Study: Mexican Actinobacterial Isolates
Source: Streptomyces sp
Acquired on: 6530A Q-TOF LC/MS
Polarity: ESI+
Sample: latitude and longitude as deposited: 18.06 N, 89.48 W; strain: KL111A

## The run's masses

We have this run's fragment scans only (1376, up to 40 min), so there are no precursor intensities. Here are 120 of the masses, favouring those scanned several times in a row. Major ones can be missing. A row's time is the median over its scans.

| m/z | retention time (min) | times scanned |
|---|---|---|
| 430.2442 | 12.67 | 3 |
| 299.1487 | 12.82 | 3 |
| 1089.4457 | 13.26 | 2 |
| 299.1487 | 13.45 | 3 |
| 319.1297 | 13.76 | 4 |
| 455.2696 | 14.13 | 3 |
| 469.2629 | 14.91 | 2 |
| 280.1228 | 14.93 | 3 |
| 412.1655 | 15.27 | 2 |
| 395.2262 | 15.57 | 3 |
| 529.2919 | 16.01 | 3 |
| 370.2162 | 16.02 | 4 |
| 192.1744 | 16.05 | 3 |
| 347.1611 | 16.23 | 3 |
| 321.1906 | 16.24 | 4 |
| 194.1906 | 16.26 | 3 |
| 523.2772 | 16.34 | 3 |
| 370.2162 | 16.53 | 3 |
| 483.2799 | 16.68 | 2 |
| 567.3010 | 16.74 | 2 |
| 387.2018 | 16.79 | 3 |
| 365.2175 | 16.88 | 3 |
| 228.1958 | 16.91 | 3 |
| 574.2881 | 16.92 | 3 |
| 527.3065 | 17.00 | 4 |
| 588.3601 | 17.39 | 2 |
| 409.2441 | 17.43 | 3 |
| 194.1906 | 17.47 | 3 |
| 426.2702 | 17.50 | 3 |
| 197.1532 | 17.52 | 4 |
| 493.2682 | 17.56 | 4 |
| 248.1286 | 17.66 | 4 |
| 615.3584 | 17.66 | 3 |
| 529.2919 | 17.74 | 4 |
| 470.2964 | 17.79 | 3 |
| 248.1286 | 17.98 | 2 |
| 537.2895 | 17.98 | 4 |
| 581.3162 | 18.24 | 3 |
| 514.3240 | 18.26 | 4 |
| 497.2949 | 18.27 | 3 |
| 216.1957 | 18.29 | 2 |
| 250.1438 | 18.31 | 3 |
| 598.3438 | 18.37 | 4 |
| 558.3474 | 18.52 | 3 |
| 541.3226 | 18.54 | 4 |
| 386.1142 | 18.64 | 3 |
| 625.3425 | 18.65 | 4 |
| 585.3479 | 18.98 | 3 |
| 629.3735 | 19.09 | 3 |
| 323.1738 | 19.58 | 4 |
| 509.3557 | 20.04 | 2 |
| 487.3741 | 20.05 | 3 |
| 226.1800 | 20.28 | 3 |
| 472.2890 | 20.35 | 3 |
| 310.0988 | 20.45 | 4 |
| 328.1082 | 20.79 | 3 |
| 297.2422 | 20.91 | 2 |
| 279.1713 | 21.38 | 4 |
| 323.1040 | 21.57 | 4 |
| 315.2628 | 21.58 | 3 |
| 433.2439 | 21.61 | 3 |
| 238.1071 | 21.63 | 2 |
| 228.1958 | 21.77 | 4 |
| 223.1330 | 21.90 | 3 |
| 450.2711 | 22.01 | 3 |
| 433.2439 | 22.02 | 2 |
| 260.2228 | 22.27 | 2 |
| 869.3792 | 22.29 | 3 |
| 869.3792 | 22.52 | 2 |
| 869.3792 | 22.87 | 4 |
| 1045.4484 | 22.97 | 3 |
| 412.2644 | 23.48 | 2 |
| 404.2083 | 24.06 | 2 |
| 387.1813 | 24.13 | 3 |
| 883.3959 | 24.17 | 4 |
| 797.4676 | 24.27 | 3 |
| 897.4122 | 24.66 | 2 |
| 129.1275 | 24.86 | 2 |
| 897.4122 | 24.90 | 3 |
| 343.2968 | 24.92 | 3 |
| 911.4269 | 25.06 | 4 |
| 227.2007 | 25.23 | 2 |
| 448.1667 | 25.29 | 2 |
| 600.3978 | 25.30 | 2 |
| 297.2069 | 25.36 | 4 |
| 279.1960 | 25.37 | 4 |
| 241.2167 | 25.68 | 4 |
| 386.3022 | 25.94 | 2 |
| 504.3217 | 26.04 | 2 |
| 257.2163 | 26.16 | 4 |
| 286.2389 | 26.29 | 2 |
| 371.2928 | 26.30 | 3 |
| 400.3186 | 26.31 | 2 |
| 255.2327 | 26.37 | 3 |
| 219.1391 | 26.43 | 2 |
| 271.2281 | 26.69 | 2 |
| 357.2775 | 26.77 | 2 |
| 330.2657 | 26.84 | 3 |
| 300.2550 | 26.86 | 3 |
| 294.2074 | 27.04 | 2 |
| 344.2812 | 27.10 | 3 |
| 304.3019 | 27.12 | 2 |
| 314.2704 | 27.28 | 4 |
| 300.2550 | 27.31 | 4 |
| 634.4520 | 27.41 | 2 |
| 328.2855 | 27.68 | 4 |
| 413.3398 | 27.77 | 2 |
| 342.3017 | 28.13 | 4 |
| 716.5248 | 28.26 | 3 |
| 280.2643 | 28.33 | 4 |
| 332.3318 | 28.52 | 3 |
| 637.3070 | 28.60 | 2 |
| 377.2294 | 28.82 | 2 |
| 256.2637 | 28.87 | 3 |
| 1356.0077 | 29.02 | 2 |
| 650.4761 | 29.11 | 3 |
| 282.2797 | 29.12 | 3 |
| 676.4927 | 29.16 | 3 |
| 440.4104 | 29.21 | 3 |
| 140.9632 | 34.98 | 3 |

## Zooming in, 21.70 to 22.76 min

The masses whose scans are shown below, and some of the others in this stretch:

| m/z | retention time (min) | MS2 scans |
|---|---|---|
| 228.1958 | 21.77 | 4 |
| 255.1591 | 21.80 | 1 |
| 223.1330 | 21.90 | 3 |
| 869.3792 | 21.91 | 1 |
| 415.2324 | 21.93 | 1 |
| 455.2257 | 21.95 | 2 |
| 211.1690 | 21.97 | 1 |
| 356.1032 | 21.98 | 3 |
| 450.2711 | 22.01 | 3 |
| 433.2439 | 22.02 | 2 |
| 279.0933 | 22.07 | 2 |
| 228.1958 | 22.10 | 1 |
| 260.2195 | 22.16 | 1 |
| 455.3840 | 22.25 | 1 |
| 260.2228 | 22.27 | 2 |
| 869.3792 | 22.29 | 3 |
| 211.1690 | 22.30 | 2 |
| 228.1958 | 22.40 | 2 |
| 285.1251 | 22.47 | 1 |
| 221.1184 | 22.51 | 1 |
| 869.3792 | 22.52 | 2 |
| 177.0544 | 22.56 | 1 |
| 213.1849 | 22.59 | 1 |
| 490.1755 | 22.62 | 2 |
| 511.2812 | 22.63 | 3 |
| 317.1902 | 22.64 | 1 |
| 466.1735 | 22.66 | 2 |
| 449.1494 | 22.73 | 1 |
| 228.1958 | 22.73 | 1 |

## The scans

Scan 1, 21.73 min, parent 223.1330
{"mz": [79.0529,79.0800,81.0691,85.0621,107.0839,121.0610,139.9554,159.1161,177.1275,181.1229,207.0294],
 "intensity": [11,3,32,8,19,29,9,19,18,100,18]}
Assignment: The ion is C13H19O3+. Estimated probability 0.91.
Annotated peaks:
79.0529 C6H7+ (loss of C7H12O3)
81.0691 C6H9+ (loss of C7H10O3)
107.0839 C8H11+ (loss of C5H8O3)
159.1161 C12H15+ (loss of CH2O2 + H2O)
177.1275 C12H17O+ (loss of CH2O2)
181.1229 C11H17O2+ (loss of C2H2O)

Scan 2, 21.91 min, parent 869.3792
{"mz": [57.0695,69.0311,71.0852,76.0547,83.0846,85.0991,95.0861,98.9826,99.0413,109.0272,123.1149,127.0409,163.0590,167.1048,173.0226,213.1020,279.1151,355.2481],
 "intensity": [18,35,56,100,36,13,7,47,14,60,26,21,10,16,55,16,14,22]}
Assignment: Low-mass fragments fit 95.0861 C7H11+, 85.0991 C6H13+, 83.0846 C6H11+, 71.0852 C5H11+, 57.0695 C4H9+.

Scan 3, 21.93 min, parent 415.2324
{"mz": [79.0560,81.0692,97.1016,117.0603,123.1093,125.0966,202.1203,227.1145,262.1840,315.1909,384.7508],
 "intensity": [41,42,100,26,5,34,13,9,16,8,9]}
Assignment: Ion formula probably C21H35O8+. Another ion of the same compound would help confirm this. Estimated probability 0.83.
Annotated peaks:
81.0692 C6H9+
97.1016 C7H13+
125.0966 C8H13O+
227.1145 C8H19O7+ (loss of C13H16O)
315.1909 C20H27O3+

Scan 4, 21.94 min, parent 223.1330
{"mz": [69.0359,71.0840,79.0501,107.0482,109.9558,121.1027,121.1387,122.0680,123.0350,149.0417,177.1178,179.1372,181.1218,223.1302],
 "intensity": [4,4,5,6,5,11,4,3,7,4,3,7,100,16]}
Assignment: Ion formula probably C13H19O3+. Estimated probability 0.62.
Annotated peaks:
71.0840 C5H11+ (loss of C8H8O3)
107.0482 C7H7O+ (loss of C6H12O2)
121.1027 C9H13+ (loss of C4H6O3)
181.1218 C11H17O2+ (loss of C2H2O)
223.1302 C13H19O3+ (precursor)

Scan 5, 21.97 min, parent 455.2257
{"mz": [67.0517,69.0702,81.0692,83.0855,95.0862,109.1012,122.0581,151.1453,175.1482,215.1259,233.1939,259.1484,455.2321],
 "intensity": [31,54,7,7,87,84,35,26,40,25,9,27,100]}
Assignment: Low-mass fragments fit 95.0862 C7H11+, 83.0855 C6H11+, 69.0702 C5H9+. Formula candidates: C21H36NaO9+ 0.12.

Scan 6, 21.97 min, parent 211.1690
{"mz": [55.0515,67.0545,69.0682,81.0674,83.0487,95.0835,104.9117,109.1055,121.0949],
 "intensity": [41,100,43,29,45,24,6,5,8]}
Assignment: The ion is C13H23O2+. Estimated probability 1.00.
Annotated peaks:
67.0545 C5H7+ (loss of C8H16O2)
69.0682 C5H9+ (loss of C8H14O2)
83.0487 C5H7O+ (loss of C8H16O)
95.0835 C7H11+ (loss of C6H12O2)

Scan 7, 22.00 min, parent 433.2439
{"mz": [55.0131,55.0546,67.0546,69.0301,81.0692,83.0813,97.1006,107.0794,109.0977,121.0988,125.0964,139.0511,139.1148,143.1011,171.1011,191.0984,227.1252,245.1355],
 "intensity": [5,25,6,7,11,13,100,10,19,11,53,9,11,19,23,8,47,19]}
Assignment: Ion formula probably C21H37O9+. Another ion of the same compound would help confirm this. Estimated probability 0.75.
Annotated peaks:
55.0546 C4H7+
67.0546 C5H7+
81.0692 C6H9+
97.1006 C7H13+
125.0964 C8H13O+
171.1011 C9H15O3+
227.1252 C12H19O4+
245.1355 C12H21O5+ (loss of C9H16O4)

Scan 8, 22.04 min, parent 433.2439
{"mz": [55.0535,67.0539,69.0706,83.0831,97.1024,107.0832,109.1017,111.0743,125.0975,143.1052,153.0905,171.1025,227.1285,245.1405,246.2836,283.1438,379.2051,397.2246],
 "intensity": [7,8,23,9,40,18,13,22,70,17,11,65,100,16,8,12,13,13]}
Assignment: Ion formula probably C21H37O9+.
Annotated peaks:
55.0535 C4H7+
67.0539 C5H7+
69.0706 C5H9+
97.1024 C7H13+
109.1017 C8H13+
125.0975 C8H13O+
143.1052 C8H15O2+
153.0905 C9H13O2+
171.1025 C9H15O3+
227.1285 C12H19O4+
245.1405 C12H21O5+ (loss of C9H16O4)
397.2246 C21H33O7+ (loss of 2 H2O)

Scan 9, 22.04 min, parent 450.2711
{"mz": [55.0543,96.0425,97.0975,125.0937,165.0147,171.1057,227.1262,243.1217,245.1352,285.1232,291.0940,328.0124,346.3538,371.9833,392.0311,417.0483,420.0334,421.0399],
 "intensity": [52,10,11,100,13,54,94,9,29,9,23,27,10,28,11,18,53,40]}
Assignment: Ion formula probably C21H40NO9+. Some main peaks are unassigned, so the spectrum may be mixed.

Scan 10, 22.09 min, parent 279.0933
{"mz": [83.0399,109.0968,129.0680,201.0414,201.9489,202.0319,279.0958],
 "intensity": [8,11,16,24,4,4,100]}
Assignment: Ion formula probably C18H16OP+. A better scan would help confirm this.

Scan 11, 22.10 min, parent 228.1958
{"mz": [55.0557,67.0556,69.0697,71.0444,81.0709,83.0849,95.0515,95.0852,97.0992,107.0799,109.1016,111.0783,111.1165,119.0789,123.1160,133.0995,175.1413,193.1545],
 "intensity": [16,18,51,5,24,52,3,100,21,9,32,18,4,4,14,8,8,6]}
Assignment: The ion is C13H26NO2+. Estimated probability 1.00.
Annotated peaks:
55.0557 C4H7+ (loss of C9H19NO2)
67.0556 C5H7+ (loss of C8H19NO2)
69.0697 C5H9+ (loss of C8H17NO2)
81.0709 C6H9+ (loss of C7H17NO2)
83.0849 C6H11+ (loss of C7H15NO2)
95.0852 C7H11+ (loss of C6H15NO2)
97.0992 C7H13+ (loss of C6H13NO2)
109.1016 C8H13+ (loss of C5H13NO2)
111.0783 C7H11O+ (loss of C6H15NO)
123.1160 C9H15+ (loss of C4H11NO2)
133.0995 C10H13+

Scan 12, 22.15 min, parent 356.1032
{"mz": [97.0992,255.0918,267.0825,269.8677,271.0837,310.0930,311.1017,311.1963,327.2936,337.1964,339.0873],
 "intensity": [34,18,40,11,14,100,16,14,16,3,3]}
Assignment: Low-mass fragments fit 97.0992 C7H13+. Formula candidates: C21H14N3O3+ 0.12.

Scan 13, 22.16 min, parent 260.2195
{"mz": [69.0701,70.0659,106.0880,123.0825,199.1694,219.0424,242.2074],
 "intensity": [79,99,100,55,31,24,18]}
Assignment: Ion formula probably C14H30NO3+. Estimated probability 0.63.
Annotated peaks:
69.0701 C5H9+ (loss of C9H21NO3)
70.0659 C4H8N+ (loss of C10H22O3)
199.1694 C12H23O2+ (loss of C2H7NO)

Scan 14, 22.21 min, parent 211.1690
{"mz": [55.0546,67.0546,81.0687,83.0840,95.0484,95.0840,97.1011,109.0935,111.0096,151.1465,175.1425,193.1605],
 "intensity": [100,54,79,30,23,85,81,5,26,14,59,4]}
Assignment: The ion is C13H23O2+. Estimated probability 0.98.
Annotated peaks:
55.0546 C4H7+ (loss of C9H16O2)
67.0546 C5H7+ (loss of C8H16O2)
81.0687 C6H9+ (loss of C7H14O2)
83.0840 C6H11+ (loss of C7H12O2)
95.0484 C6H7O+ (loss of C7H16O)
95.0840 C7H11+ (loss of C6H12O2)
97.1011 C7H13+ (loss of C6H10O2)
151.1465 C11H19+ (loss of C2H4O2)

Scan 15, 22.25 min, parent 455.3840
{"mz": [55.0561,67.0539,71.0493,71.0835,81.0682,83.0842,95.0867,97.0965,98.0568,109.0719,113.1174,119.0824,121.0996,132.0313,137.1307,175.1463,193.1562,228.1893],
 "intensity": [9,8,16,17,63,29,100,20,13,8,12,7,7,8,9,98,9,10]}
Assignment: Low-mass fragments fit 95.0867 C7H11+, 83.0842 C6H11+, 71.0835 C5H11+. Formula candidates: C26H51N2O4+ 0.44.

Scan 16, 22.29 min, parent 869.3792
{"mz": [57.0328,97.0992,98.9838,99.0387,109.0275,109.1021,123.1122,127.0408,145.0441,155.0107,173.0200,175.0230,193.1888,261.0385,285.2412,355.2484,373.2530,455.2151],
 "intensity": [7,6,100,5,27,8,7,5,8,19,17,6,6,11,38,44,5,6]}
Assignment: Low-mass fragments fit 109.1021 C8H13+, 97.0992 C7H13+, 57.0328 C3H5O+.

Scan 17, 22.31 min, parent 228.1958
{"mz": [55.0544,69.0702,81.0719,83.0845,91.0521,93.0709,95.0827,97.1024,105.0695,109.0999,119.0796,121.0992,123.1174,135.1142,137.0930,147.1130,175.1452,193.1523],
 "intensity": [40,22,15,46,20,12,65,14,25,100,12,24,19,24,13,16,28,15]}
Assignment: The ion is C13H26NO2+. Estimated probability 0.98.
Annotated peaks:
55.0544 C4H7+ (loss of C9H19NO2)
69.0702 C5H9+ (loss of C8H17NO2)
83.0845 C6H11+ (loss of C7H15NO2)
91.0521 C7H7+
93.0709 C7H9+
97.1024 C7H13+ (loss of C6H13NO2)
105.0695 C8H9+
109.0999 C8H13+ (loss of C5H13NO2)
121.0992 C9H13+
123.1174 C9H15+ (loss of C4H11NO2)

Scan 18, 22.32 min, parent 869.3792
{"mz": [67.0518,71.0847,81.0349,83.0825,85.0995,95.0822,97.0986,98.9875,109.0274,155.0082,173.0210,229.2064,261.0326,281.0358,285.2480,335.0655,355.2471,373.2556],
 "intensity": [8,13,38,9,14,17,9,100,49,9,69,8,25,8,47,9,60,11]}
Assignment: Low-mass fragments fit 85.0995 C6H13+, 81.0349 C5H5O+, 71.0847 C5H11+.

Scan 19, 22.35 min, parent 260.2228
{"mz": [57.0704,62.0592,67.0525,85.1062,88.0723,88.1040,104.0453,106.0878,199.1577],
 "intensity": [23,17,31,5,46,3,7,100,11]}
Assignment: Likely formula C14H29NO3 ([M+H]+, ion C14H30NO3+). A better scan would help confirm this. Estimated probability 0.88.
Ranked candidates for C14H29NO3 [M+H]+:
N,N-bis(2-hydroxyethyl)decanamide, CCCCCCCCCC(=O)N(CCO)CCO, p=0.25
2-(2-hydroxyethylamino)ethyl decanoate, CCCCCCCCCC(=O)OCCNCCO, p=0.09
none of these, p=0.66
Annotated peaks:
57.0704 C4H9+
62.0592 C2H8NO+ (loss of C12H22O2)
67.0525 C5H7+
106.0878 C4H12NO2+ (loss of C10H18O)

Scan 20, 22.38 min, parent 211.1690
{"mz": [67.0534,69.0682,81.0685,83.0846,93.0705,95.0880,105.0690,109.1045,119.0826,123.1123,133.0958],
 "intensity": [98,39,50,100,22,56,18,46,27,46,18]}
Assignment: The ion is C13H23O2+. Estimated probability 1.00.
Annotated peaks:
67.0534 C5H7+ (loss of C8H16O2)
69.0682 C5H9+ (loss of C8H14O2)
81.0685 C6H9+ (loss of C7H14O2)
83.0846 C6H11+ (loss of C7H12O2)
93.0705 C7H9+ (loss of C6H14O2)
105.0690 C8H9+

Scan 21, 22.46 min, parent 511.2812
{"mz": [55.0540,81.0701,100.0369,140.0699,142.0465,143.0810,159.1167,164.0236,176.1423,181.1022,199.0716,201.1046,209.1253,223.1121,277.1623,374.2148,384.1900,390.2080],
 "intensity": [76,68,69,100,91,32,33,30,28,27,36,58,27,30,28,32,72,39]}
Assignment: Low-mass fragments fit 55.0540 C4H7+.

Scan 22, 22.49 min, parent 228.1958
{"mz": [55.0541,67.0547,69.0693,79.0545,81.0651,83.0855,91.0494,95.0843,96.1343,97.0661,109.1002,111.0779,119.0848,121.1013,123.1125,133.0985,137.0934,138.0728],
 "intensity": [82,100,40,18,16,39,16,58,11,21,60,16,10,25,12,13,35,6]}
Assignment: The ion is C13H26NO2+. Estimated probability 1.00.
Annotated peaks:
55.0541 C4H7+ (loss of C9H19NO2)
67.0547 C5H7+ (loss of C8H19NO2)
69.0693 C5H9+ (loss of C8H17NO2)
79.0545 C6H7+
83.0855 C6H11+ (loss of C7H15NO2)
95.0843 C7H11+ (loss of C6H15NO2)
97.0661 C6H9O+ (loss of C7H17NO)
109.1002 C8H13+ (loss of C5H13NO2)
119.0848 C9H11+
121.1013 C9H13+

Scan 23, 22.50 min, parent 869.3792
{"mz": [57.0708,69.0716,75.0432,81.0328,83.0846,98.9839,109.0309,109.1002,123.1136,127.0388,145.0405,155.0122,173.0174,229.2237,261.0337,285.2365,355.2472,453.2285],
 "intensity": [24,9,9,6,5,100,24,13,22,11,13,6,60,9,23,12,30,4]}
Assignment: Low-mass fragments fit 83.0846 C6H11+, 75.0432 C3H7O2+, 69.0716 C5H9+, 57.0708 C4H9+.

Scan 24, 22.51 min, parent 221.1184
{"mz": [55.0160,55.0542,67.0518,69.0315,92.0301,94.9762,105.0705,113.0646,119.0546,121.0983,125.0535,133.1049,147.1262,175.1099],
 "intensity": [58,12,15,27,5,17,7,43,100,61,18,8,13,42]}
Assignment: Low-mass fragments fit 55.0542 C4H7+.

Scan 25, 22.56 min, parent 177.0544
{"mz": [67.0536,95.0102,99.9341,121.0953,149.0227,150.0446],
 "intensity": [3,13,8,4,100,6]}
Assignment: Ion formula probably C10H9O3+. Estimated probability 0.74.
Ranked candidates for C10H10O4 [M+H-H2O]+:
Monoethyl phthalate, CCOC(=O)c1ccccc1C(=O)O, p=0.20
none of these, p=0.80
Annotated peaks:
149.0227 C8H5O3+ (loss of C2H4)

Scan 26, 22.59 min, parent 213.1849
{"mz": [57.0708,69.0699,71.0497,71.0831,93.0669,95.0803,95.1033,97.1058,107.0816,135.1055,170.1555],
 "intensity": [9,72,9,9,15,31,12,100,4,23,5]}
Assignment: Ion formula probably C13H25O2+. Some main peaks are unassigned, so the spectrum may be mixed.

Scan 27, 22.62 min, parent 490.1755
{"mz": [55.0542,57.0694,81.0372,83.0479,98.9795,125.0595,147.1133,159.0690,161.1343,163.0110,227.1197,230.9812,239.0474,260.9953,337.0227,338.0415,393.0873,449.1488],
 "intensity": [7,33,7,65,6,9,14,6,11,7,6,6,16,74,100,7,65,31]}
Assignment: Low-mass fragments fit 57.0694 C4H9+, 55.0542 C4H7+.

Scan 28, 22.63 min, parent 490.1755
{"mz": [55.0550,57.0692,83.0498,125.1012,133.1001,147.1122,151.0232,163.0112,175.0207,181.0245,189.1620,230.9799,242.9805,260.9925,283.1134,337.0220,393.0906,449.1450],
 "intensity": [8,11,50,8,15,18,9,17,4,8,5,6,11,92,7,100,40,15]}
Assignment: Low-mass fragments fit 57.0692 C4H9+, 55.0550 C4H7+.

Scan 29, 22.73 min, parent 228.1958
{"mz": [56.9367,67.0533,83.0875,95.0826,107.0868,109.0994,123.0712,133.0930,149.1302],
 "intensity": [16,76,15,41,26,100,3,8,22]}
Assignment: The ion is C13H26NO2+. Estimated probability 1.00.
Annotated peaks:
67.0533 C5H7+ (loss of C8H19NO2)
107.0868 C8H11+
109.0994 C8H13+ (loss of C5H13NO2)
149.1302 C11H17+

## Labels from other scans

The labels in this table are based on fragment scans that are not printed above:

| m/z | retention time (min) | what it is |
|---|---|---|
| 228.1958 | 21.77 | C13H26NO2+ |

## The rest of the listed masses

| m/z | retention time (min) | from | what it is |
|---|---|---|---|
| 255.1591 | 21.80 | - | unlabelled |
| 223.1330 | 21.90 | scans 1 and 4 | C13H19O3+ |
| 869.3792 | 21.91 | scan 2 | unlabelled |
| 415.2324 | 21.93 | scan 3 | tentatively C21H35O8+ |
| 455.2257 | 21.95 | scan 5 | unlabelled |
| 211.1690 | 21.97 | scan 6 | C13H23O2+ |
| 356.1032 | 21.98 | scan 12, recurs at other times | unlabelled (perhaps background, or a peak's tail) |
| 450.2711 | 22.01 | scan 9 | tentatively C21H40NO9+ (the spectrum may be mixed) |
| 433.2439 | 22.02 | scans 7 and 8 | tentatively C21H37O9+ |
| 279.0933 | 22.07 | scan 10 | tentatively C18H16OP+ |
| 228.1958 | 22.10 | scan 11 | C13H26NO2+ |
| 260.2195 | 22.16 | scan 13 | tentatively C14H30NO3+ |
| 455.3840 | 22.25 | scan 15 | unlabelled |
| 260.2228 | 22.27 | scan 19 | probably C14H29NO3 [M+H]+ |
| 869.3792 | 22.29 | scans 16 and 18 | unlabelled |
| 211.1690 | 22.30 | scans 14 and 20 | C13H23O2+ |
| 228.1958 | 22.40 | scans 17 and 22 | C13H26NO2+ |
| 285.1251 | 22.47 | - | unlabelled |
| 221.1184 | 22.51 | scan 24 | unlabelled |
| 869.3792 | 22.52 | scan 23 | unlabelled |
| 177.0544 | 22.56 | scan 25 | tentatively C10H9O3+ |
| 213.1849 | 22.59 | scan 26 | tentatively C13H25O2+ (the spectrum may be mixed) |
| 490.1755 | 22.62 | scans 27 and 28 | unlabelled |
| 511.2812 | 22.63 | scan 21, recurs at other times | unlabelled (perhaps background, or a peak's tail) |
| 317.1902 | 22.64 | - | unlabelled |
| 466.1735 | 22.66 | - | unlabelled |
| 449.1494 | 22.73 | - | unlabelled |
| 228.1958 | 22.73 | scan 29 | C13H26NO2+ |